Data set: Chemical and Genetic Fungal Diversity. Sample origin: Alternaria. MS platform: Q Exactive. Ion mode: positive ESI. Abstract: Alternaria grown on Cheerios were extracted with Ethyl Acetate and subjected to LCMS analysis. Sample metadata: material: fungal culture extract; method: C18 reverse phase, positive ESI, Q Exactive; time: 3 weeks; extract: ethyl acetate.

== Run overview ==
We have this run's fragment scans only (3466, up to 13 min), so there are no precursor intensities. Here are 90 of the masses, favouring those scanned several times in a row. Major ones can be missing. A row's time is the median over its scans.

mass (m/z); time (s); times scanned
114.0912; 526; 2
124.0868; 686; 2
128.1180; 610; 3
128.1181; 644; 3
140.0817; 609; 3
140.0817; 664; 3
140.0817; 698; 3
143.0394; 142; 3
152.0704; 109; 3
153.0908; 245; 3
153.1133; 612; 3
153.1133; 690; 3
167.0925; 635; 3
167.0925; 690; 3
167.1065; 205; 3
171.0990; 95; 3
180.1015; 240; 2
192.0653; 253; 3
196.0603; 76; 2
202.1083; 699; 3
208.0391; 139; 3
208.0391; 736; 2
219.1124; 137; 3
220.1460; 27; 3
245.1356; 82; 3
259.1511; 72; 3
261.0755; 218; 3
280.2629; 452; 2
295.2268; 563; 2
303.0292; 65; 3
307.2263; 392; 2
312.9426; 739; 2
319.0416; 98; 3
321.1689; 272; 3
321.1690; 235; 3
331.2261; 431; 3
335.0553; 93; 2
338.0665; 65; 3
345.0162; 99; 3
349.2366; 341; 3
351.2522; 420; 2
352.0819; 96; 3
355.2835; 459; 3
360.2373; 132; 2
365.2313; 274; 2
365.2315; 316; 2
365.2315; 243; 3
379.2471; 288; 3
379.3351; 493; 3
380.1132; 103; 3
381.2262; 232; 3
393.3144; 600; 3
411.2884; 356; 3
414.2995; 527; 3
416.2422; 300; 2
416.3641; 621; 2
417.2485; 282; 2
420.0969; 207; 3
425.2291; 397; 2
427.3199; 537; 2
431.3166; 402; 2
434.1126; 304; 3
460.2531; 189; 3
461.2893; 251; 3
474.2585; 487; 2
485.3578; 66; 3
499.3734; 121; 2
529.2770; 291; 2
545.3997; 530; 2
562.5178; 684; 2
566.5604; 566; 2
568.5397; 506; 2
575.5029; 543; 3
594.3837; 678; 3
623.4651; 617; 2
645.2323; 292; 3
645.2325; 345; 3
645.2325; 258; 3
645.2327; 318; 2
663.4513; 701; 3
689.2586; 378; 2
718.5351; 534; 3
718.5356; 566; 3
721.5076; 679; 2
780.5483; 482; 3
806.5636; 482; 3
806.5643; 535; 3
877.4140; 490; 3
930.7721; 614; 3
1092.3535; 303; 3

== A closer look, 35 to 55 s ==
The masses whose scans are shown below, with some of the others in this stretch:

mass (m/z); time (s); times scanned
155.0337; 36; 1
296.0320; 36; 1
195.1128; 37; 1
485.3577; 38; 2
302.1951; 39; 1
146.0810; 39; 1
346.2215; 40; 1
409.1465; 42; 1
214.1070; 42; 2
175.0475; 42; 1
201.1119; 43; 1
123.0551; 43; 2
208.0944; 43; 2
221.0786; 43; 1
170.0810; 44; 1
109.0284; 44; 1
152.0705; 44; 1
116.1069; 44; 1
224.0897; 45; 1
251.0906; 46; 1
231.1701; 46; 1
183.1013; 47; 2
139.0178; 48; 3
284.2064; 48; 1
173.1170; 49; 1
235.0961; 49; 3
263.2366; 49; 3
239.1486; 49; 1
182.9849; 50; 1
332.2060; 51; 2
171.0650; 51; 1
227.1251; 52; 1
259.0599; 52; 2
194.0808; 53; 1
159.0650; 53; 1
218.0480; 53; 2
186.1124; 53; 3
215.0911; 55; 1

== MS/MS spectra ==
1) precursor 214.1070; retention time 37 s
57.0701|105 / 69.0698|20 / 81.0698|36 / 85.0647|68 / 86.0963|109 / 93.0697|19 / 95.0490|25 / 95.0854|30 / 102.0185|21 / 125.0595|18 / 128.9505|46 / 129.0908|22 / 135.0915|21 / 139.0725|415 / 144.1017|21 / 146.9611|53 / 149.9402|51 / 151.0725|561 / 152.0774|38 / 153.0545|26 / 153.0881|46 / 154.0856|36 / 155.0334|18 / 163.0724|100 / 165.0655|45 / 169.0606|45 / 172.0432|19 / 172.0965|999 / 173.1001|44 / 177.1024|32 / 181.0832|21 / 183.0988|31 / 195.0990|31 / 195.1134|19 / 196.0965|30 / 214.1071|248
C10H16NO4+; most likely C10H15NO4 as [M+H]+. No structure assigned. (p = 0.87).
Annotated peaks: 214.1071 C10H16NO4+ (precursor) | 172.0965 C8H14NO3+ loss of C2H2O | 86.0963 C5H12N+ loss of C5H4O4 | 85.0647 C5H9O+ loss of C5H7NO3 | 57.0701 C4H9+ loss of C6H7NO4

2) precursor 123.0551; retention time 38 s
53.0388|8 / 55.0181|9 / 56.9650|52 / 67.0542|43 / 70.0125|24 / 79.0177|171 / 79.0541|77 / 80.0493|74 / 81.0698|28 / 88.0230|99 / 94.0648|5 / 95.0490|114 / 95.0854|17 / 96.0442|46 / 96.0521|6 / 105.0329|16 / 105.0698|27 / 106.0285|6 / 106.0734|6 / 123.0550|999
Likely Nicotinamide, NC(=O)c1cccnc1 (C6H6N2O, [M+H]+).

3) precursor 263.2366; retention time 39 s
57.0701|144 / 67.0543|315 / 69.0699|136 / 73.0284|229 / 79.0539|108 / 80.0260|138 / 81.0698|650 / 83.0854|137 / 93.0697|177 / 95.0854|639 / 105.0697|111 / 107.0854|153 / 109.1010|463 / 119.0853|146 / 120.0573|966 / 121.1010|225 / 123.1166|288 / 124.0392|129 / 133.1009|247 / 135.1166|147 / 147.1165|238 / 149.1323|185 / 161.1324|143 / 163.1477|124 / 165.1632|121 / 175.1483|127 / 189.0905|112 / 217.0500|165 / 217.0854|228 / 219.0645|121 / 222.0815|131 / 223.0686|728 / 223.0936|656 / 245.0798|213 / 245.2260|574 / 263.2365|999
Ion formula C18H31O+; adduct and structure open. (p = 1.00).
Annotated peaks: 263.2365 C18H31O+ (precursor) | 245.2260 C18H29+ loss of H2O | 175.1483 C13H19+ loss of C5H12O | 165.1632 C12H21+ loss of C6H10O | 163.1477 C12H19+ loss of C6H12O | 161.1324 C12H17+ loss of C6H14O | 149.1323 C11H17+ loss of C7H14O | 147.1165 C11H15+ loss of C7H16O | 135.1166 C10H15+ loss of C8H16O | 133.1009 C10H13+ loss of C8H18O | 123.1166 C9H15+ loss of C9H16O | 121.1010 C9H13+ loss of C9H18O | 119.0853 C9H11+ loss of C9H20O | 109.1010 C8H13+ loss of C10H18O | 107.0854 C8H11+ loss of C10H20O | 105.0697 C8H9+ loss of C10H22O | 95.0854 C7H11+ loss of C11H20O | 93.0697 C7H9+ loss of C11H22O | 83.0854 C6H11+ loss of C12H20O | 81.0698 C6H9+ loss of C12H22O | 80.0260 C5H4O+• | 79.0539 C6H7+ loss of C12H24O | 69.0699 C5H9+ loss of C13H22O | 67.0543 C5H7+ loss of C13H24O | 57.0701 C4H9+

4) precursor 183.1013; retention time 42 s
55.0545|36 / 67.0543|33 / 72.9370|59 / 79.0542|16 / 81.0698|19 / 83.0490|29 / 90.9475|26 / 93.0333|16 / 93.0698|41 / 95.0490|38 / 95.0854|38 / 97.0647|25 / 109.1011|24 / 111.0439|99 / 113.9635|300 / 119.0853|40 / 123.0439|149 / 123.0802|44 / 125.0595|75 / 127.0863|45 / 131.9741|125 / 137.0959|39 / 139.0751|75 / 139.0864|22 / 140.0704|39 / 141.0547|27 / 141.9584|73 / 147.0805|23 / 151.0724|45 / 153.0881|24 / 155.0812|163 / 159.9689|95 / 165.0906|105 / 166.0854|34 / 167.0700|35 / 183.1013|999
C10H15O3+; most likely C10H14O3 as [M+H]+. No structure assigned.

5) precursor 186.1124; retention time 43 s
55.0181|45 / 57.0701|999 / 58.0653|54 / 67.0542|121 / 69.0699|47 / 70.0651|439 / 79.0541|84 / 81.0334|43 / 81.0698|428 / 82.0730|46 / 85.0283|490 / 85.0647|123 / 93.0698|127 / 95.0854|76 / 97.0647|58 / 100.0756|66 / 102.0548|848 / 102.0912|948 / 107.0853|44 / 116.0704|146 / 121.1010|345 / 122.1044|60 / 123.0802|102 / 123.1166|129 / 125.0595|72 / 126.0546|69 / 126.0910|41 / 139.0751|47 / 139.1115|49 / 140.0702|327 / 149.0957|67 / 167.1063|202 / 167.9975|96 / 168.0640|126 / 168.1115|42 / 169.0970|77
C9H16NO3+; most likely C9H15NO3 as [M+H]+. No structure assigned. (p = 0.81).
Annotated peaks: 140.0702 C7H10NO2+ loss of C2H6O | 139.0751 C8H11O2+ loss of CH5NO | 126.0910 C7H12NO+ loss of C2H4O2 | 126.0546 C6H8NO2+ loss of C3H8O | 125.0595 C7H9O2+ loss of C2H7NO | 123.0802 C8H11O+ loss of CH5NO2 | 116.0704 C5H10NO2+ loss of C4H6O | 107.0853 C8H11+ loss of CH5NO3 | 102.0912 C5H12NO+ loss of C4H4O2 | 102.0548 C4H8NO2+ loss of C5H8O | 100.0756 C5H10NO+ loss of C4H6O2 | 97.0647 C6H9O+ loss of C3H7NO2 | 95.0854 C7H11+ loss of C2H5NO3 | 93.0698 C7H9+ loss of C2H7NO3 | 85.0647 C5H9O+ loss of C4H7NO2 | 85.0283 C4H5O2+ loss of C5H11NO | 81.0698 C6H9+ loss of C3H7NO3 | 81.0334 C5H5O+ loss of C4H11NO2 | 79.0541 C6H7+ loss of C3H9NO3 | 70.0651 C4H8N+ loss of C5H8O3 | 69.0699 C5H9+ loss of C4H7NO3 | 67.0542 C5H7+ loss of C4H9NO3 | 58.0653 C3H8N+ loss of C6H8O3 | 57.0701 C4H9+ loss of C5H7NO3 | 55.0181 C3H3O+ loss of C6H13NO2
Chance of each structure for C9H15NO3 [M+H]+: CC(=O)CC(=O)NC(=O)CC(C)C (in silico), p=0.07 | 2-methyl-N-(3-oxobutanoyl)butanamide, CCC(C)C(=O)NC(=O)CC(C)=O, p=0.06 | N-(3-oxobutanoyl)pentanamide, CCCCC(=O)NC(=O)CC(C)=O, p=0.04 | other, p=0.83

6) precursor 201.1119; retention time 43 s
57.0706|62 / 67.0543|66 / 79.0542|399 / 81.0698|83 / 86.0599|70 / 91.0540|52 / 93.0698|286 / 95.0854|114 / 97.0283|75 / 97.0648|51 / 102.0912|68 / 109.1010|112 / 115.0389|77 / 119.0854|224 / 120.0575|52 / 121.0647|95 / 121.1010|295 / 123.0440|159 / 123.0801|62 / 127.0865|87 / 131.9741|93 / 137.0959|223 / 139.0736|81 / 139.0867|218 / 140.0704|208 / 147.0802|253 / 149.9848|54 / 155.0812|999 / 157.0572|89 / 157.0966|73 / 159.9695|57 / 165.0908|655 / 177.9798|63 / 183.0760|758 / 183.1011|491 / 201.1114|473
C10H17O4+; most likely C10H16O4 as [M+H]+. No structure assigned. (p = 0.88).
Annotated peaks: 201.1114 C10H17O4+ (precursor) | 183.1011 C10H15O3+ loss of H2O | 165.0908 C10H13O2+ loss of 2 H2O | 147.0802 C10H11O+ loss of 3 H2O | 137.0959 C9H13O+ loss of CH2O2 + H2O | 123.0801 C8H11O+ loss of C2H6O3 | 123.0440 C7H7O2+ | 121.1010 C9H13+ loss of CH4O4 | 121.0647 C8H9O+ | 119.0854 C9H11+ | 115.0389 C5H7O3+ loss of C5H10O | 109.1010 C8H13+ loss of C2H4O4 | 97.0648 C6H9O+ loss of C4H8O3 | 97.0283 C5H5O2+ loss of C5H12O2 | 95.0854 C7H11+ loss of C3H6O4 | 93.0698 C7H9+ loss of C3H8O4 | 91.0540 C7H7+ | 81.0698 C6H9+ loss of C4H8O4 | 79.0542 C6H7+ loss of C4H10O4 | 67.0543 C5H7+ loss of C5H10O4 | 57.0706 C4H9+ loss of C6H8O4

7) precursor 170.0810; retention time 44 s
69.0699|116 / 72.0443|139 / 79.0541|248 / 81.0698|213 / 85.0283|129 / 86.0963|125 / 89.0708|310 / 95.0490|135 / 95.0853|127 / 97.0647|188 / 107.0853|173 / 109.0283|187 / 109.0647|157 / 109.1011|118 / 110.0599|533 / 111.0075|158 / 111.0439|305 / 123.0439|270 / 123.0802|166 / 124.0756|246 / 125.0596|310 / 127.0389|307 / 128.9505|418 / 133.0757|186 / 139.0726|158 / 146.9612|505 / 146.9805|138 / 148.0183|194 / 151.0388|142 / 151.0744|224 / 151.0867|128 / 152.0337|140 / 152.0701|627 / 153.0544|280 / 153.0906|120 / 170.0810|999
C8H12NO3+; most likely C8H11NO3 as [M+H]+. No structure assigned. (p = 0.90).
Annotated peaks: 170.0810 C8H12NO3+ (precursor) | 153.0544 C8H9O3+ loss of NH3 | 152.0701 C8H10NO2+ loss of H2O | 127.0389 C6H7O3+ loss of C2H5N | 125.0596 C7H9O2+ loss of CH3NO | 124.0756 C7H10NO+ loss of CH2O2 | 123.0439 C7H7O2+ loss of CH5NO | 111.0439 C6H7O2+ loss of C2H5NO | 111.0075 C5H3O3+ loss of C3H9N | 110.0599 C6H8NO+ loss of C2H4O2 | 109.0647 C7H9O+ loss of CH3NO2 | 109.0283 C6H5O2+ loss of C2H7NO | 97.0647 C6H9O+ loss of C2H3NO2 | 95.0853 C7H11+ loss of CHNO3 | 95.0490 C6H7O+ loss of C2H5NO2 | 86.0963 C5H12N+ loss of C3O3 | 85.0283 C4H5O2+ loss of C4H7NO | 81.0698 C6H9+ loss of C2H3NO3 | 79.0541 C6H7+ loss of C2H5NO3 | 72.0443 C3H6NO+ loss of C5H6O2 | 69.0699 C5H9+ loss of C3H3NO3
Chance of each structure for C8H11NO3 [M+H]+: 6-hydroxydopamine, NCCc1cc(O)c(O)cc1O, p=0.07 | Norepinephrine, NCC(O)c1ccc(O)c(O)c1, p=0.05 | 4-amino-3-(furan-2-yl)butanoic acid, NCC(CC(=O)O)c1ccco1, p=0.03 | other, p=0.85

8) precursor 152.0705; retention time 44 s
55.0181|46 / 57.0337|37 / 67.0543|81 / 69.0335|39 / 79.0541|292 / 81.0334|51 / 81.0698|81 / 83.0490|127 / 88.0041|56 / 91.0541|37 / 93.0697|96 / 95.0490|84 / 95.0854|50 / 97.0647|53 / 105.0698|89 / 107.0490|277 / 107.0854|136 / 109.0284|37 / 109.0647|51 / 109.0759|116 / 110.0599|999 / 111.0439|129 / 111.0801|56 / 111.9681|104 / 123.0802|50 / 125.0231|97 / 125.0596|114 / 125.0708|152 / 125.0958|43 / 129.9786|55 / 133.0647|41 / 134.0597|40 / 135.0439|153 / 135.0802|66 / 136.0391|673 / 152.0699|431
Elutes with scan 7, and the two masses fit one molecule, C8H11NO3, as [M+H]+ there and [M+H-H2O]+ here. The ion is then C8H10NO2+.
Annotated peaks: 152.0699 C8H10NO2+ (precursor) | 136.0391 C7H6NO2+ loss of CH4 | 135.0439 C8H7O2+ loss of NH3 | 125.0596 C7H9O2+ loss of HCN | 111.0439 C6H7O2+ loss of C2H3N | 110.0599 C6H8NO+ loss of C2H2O | 109.0647 C7H9O+ loss of HNCO | 107.0490 C7H7O+ loss of CH3NO | 97.0647 C6H9O+ loss of C2HNO | 95.0490 C6H7O+ loss of C2H3NO | 93.0697 C7H9+ loss of CHNO2 | 83.0490 C5H7O+ loss of C3H3NO | 81.0698 C6H9+ loss of C2HNO2 | 81.0334 C5H5O+ loss of C3H5NO | 79.0541 C6H7+ loss of C2H3NO2 | 67.0543 C5H7+ loss of C3H3NO2 | 55.0181 C3H3O+ loss of C5H7NO

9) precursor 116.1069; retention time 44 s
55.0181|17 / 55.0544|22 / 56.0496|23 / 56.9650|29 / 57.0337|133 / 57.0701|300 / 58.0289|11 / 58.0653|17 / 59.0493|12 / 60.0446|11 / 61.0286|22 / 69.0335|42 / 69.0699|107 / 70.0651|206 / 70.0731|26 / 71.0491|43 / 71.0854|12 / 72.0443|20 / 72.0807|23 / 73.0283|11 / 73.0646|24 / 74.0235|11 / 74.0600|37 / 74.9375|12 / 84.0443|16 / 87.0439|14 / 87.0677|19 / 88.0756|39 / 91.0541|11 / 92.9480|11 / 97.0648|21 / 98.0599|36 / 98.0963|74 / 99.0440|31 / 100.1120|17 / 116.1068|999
Ion formula C6H14NO+; adduct and structure open. (p = 1.00).
Annotated peaks: 116.1068 C6H14NO+ (precursor) | 98.0963 C6H12N+ loss of H2O | 88.0756 C4H10NO+ loss of C2H4 | 74.0600 C3H8NO+ loss of C3H6 | 73.0646 C4H9O+ loss of C2H5N | 72.0807 C4H10N+ loss of C2H4O | 72.0443 C3H6NO+ loss of C3H8 | 71.0491 C4H7O+ loss of C2H7N | 70.0651 C4H8N+ loss of C2H6O | 69.0699 C5H9+ loss of CH5NO | 58.0653 C3H8N+ loss of C3H6O | 57.0701 C4H9+ loss of C2H5NO | 57.0337 C3H5O+ loss of C3H9N | 56.0496 C3H6N+ loss of C3H8O | 55.0544 C4H7+ loss of C2H7NO | 55.0181 C3H3O+

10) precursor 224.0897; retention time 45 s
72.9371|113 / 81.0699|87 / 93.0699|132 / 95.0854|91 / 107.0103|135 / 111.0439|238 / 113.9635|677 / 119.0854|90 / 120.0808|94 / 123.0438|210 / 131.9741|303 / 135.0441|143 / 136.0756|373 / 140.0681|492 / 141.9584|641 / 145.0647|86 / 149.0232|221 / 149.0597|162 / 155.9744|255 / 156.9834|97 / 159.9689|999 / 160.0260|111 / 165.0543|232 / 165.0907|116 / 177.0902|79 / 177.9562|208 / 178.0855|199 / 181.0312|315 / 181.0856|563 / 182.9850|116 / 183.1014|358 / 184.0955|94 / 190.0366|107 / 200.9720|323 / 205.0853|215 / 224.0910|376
Mass differences fit CH2O2 to 178.0855. By mass alone: 136.0756 C8H10NO+, 123.0438 C7H7O2+, 119.0854 C9H11+, 111.0439 C6H7O2+, 95.0854 C7H11+, 93.0699 C7H9+, 81.0699 C6H9+. Often a marker: 136.0756 (tyrosine immonium); isomers are possible. No formula scored well. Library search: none.

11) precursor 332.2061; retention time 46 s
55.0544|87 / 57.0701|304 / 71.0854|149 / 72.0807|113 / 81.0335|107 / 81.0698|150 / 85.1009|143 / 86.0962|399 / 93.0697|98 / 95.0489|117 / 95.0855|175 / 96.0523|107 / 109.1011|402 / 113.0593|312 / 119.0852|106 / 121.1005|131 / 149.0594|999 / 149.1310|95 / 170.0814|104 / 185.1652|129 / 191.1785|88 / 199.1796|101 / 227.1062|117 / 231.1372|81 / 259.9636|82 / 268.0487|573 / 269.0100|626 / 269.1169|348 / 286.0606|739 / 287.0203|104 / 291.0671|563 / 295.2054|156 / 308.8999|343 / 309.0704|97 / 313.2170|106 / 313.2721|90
Tentative composition C16H30NO6+. A better scan would help confirm this.

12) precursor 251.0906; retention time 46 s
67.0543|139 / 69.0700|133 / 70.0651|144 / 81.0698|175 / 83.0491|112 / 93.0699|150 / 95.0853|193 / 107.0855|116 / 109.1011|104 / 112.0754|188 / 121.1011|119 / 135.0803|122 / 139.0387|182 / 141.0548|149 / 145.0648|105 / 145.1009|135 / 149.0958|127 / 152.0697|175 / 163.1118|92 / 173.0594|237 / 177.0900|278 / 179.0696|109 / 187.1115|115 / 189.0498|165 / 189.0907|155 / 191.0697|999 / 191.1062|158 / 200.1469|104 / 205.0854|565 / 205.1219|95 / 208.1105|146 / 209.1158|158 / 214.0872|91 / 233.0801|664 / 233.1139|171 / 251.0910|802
C13H15O5+ fits the precursor's mass; [M+H]+ of C13H14O5. Structure not assigned.
Annotated peaks: 251.0910 C13H15O5+ (precursor) | 233.0801 C13H13O4+ loss of H2O | 205.0854 C12H13O3+ loss of CH2O2 | 191.0697 C11H11O3+ loss of C2H4O2 | 189.0907 C12H13O2+ loss of CH2O3 | 179.0696 C10H11O3+ loss of C3H4O2 | 177.0900 C11H13O2+ loss of C2H2O3 | 173.0594 C11H9O2+ loss of C2H6O3 | 163.1118 C11H15O+ loss of C2O4 | 149.0958 C10H13O+ loss of C3H2O4 | 145.1009 C11H13+ loss of C2H2O5 | 145.0648 C10H9O+ loss of C3H6O4 | 141.0548 C7H9O3+ loss of C6H6O2 | 139.0387 C7H7O3+ loss of C6H8O2 | 135.0803 C9H11O+ loss of C4H4O4 | 121.1011 C9H13+ loss of C4H2O5 | 107.0855 C8H11+ loss of C5H4O5 | 95.0853 C7H11+ loss of C6H4O5 | 93.0699 C7H9+ loss of C6H6O5 | 83.0491 C5H7O+ loss of C8H8O4 | 81.0698 C6H9+ loss of C7H6O5 | 69.0700 C5H9+ loss of C8H6O5 | 67.0543 C5H7+ loss of C8H8O5

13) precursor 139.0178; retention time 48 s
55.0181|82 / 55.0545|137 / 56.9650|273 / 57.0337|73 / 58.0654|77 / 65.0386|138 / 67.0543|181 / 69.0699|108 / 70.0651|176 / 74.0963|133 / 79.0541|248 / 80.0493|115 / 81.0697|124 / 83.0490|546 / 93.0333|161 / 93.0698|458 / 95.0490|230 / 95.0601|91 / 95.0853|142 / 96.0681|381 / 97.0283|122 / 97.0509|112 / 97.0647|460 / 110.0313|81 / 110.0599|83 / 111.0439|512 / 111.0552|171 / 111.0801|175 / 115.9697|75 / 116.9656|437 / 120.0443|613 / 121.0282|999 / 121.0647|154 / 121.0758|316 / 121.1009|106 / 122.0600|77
By mass alone: 65.0386 C5H5+, 57.0337 C3H5O+, 55.0545 C4H7+. No formula scored well. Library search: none.

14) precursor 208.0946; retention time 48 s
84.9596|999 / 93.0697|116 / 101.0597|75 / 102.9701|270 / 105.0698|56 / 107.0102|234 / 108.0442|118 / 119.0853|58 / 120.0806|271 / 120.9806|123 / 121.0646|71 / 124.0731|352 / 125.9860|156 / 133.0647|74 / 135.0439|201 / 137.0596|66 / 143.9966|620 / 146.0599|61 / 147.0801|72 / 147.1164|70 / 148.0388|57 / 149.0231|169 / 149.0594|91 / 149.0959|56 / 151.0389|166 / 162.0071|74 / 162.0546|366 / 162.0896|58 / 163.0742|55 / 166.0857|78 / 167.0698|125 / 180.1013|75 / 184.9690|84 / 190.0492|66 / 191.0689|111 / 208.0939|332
Tentative composition C9H15NNaO3+. This ion alone may not settle the call. Some main peaks are unassigned, so the spectrum may be mixed.

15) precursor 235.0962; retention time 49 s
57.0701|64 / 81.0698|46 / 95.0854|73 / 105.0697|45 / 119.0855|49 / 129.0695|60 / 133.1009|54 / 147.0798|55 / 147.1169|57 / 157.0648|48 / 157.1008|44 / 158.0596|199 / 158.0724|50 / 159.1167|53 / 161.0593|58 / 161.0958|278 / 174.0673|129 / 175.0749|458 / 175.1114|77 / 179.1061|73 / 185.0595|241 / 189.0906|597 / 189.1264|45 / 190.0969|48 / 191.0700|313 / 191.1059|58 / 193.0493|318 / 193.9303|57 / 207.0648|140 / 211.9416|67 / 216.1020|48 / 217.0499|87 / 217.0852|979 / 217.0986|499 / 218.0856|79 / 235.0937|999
Mass differences fit H2O to 217.0852, C3H6 to 193.0493, CH2O2 to 189.0906, C2H4O2 to 175.0749. By mass alone: 159.1167 C12H15+, 147.1169 C11H15+, 133.1009 C10H13+, 129.0695 C10H9+, 95.0854 C7H11+, 57.0701 C4H9+. No formula scored well. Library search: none.

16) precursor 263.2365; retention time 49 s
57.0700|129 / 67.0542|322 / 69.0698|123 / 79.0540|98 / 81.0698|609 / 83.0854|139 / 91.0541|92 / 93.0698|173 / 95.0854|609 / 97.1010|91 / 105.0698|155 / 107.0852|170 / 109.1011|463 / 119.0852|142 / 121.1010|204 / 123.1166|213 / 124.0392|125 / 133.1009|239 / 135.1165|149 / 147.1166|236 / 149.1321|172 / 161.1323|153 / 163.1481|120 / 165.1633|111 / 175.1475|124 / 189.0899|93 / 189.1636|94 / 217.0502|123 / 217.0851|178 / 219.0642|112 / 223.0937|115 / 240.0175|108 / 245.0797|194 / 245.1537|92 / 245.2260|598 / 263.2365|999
Ion formula C18H31O+; adduct and structure open. (p = 1.00).
Annotated peaks: 263.2365 C18H31O+ (precursor) | 245.2260 C18H29+ loss of H2O | 189.1636 C14H21+ loss of C4H10O | 175.1475 C13H19+ loss of C5H12O | 165.1633 C12H21+ loss of C6H10O | 163.1481 C12H19+ loss of C6H12O | 161.1323 C12H17+ loss of C6H14O | 149.1321 C11H17+ loss of C7H14O | 147.1166 C11H15+ loss of C7H16O | 135.1165 C10H15+ loss of C8H16O | 133.1009 C10H13+ loss of C8H18O | 123.1166 C9H15+ loss of C9H16O | 121.1010 C9H13+ loss of C9H18O | 119.0852 C9H11+ loss of C9H20O | 109.1011 C8H13+ loss of C10H18O | 107.0852 C8H11+ loss of C10H20O | 105.0698 C8H9+ loss of C10H22O | 97.1010 C7H13+ loss of C11H18O | 95.0854 C7H11+ loss of C11H20O | 93.0698 C7H9+ loss of C11H22O | 91.0541 C7H7+ loss of C11H24O | 83.0854 C6H11+ loss of C12H20O | 81.0698 C6H9+ loss of C12H22O | 79.0540 C6H7+ loss of C12H24O | 69.0698 C5H9+ loss of C13H22O | 67.0542 C5H7+ loss of C13H24O | 57.0700 C4H9+

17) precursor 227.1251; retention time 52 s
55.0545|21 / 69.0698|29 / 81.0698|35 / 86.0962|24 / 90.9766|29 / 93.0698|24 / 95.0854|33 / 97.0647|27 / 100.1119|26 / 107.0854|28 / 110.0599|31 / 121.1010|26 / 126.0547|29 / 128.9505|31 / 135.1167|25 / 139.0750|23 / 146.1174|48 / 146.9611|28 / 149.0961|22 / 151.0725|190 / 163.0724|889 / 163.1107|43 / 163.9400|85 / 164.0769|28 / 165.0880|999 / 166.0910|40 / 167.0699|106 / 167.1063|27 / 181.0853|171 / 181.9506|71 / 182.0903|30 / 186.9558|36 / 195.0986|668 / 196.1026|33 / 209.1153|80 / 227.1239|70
Tentative composition C10H20NaO4+. The call may need more than this one scan. (p = 0.67).
Annotated peaks: 227.1239 C10H20NaO4+ (precursor) | 209.1153 C10H18NaO3+ loss of H2O | 195.0986 C9H16NaO3+ loss of CH4O | 165.0880 C8H14NaO2+ loss of C2H6O2 | 151.0725 C7H12NaO2+ loss of C3H8O2

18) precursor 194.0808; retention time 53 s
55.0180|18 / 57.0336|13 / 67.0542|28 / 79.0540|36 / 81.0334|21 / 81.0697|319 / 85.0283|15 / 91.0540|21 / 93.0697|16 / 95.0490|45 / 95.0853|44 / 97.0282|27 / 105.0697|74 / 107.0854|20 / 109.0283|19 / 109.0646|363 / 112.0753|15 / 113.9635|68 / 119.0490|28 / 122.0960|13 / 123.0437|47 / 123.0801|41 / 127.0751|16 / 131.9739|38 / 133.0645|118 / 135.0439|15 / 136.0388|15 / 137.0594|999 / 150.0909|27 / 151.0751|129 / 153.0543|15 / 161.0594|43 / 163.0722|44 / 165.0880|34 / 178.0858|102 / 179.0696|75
Ion formula C10H12NO3+; adduct and structure open. (p = 0.96).
Annotated peaks: 151.0751 C9H11O2+ loss of HNCO | 137.0594 C8H9O2+ loss of C2H3NO | 133.0645 C9H9O+ loss of CH3NO2 | 123.0801 C8H11O+ loss of C2HNO2 | 123.0437 C7H7O2+ loss of C3H5NO | 109.0646 C7H9O+ loss of C3H3NO2 | 105.0697 C8H9+ loss of C2H3NO3 | 95.0853 C7H11+ loss of C3HNO3 | 95.0490 C6H7O+ loss of C4H5NO2 | 81.0697 C6H9+ loss of C4H3NO3

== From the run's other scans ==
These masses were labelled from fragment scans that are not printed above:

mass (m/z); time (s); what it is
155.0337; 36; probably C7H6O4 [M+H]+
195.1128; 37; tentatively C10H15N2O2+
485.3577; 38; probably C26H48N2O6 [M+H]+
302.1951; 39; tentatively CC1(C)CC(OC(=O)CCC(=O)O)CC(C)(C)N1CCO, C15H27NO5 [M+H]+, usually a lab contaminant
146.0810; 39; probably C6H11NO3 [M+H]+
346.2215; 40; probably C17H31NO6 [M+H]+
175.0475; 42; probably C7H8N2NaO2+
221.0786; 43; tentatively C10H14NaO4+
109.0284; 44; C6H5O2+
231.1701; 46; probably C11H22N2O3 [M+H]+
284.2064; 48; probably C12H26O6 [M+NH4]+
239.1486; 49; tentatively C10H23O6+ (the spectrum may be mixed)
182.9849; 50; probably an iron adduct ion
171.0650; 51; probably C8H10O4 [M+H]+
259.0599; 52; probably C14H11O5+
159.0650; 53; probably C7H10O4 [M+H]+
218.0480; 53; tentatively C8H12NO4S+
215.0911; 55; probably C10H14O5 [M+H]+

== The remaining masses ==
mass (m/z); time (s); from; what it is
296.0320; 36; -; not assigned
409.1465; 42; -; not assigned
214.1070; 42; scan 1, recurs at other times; probably C10H15NO4 [M+H]+ (perhaps background, or a peak's tail)
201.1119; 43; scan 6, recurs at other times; probably C10H16O4 [M+H]+ (perhaps background, or a peak's tail)
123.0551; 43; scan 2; likely Nicotinamide, C6H6N2O [M+H]+
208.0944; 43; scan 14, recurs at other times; tentatively C9H15NNaO3+ (the spectrum may be mixed) (perhaps background, or a peak's tail)
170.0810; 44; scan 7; probably C8H11NO3 [M+H]+
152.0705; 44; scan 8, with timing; probably [M+H-H2O]+ of the molecule that gives 170.0810 (C8H11NO3)
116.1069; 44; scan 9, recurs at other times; C6H14NO+ (perhaps background, or a peak's tail)
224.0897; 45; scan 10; not assigned
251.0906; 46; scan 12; probably C13H14O5 [M+H]+
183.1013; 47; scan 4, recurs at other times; probably C10H14O3 [M+H]+ (perhaps background, or a peak's tail)
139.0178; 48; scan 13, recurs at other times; not assigned (perhaps background, or a peak's tail)
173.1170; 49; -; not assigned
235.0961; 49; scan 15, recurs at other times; not assigned (perhaps background, or a peak's tail)
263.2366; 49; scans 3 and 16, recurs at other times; C18H31O+ (perhaps background, or a peak's tail)
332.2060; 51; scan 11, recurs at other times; tentatively C16H30NO6+ (perhaps background, or a peak's tail)
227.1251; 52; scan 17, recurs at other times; tentatively C10H20NaO4+ (perhaps background, or a peak's tail)
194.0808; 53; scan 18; C10H12NO3+
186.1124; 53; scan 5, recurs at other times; probably C9H15NO3 [M+H]+ (perhaps background, or a peak's tail)

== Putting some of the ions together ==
- At 44 s, 2 masses probably come from one molecule, C8H11NO3: 170.0810 [M+H]+ and 152.0705 [M+H-H2O]+.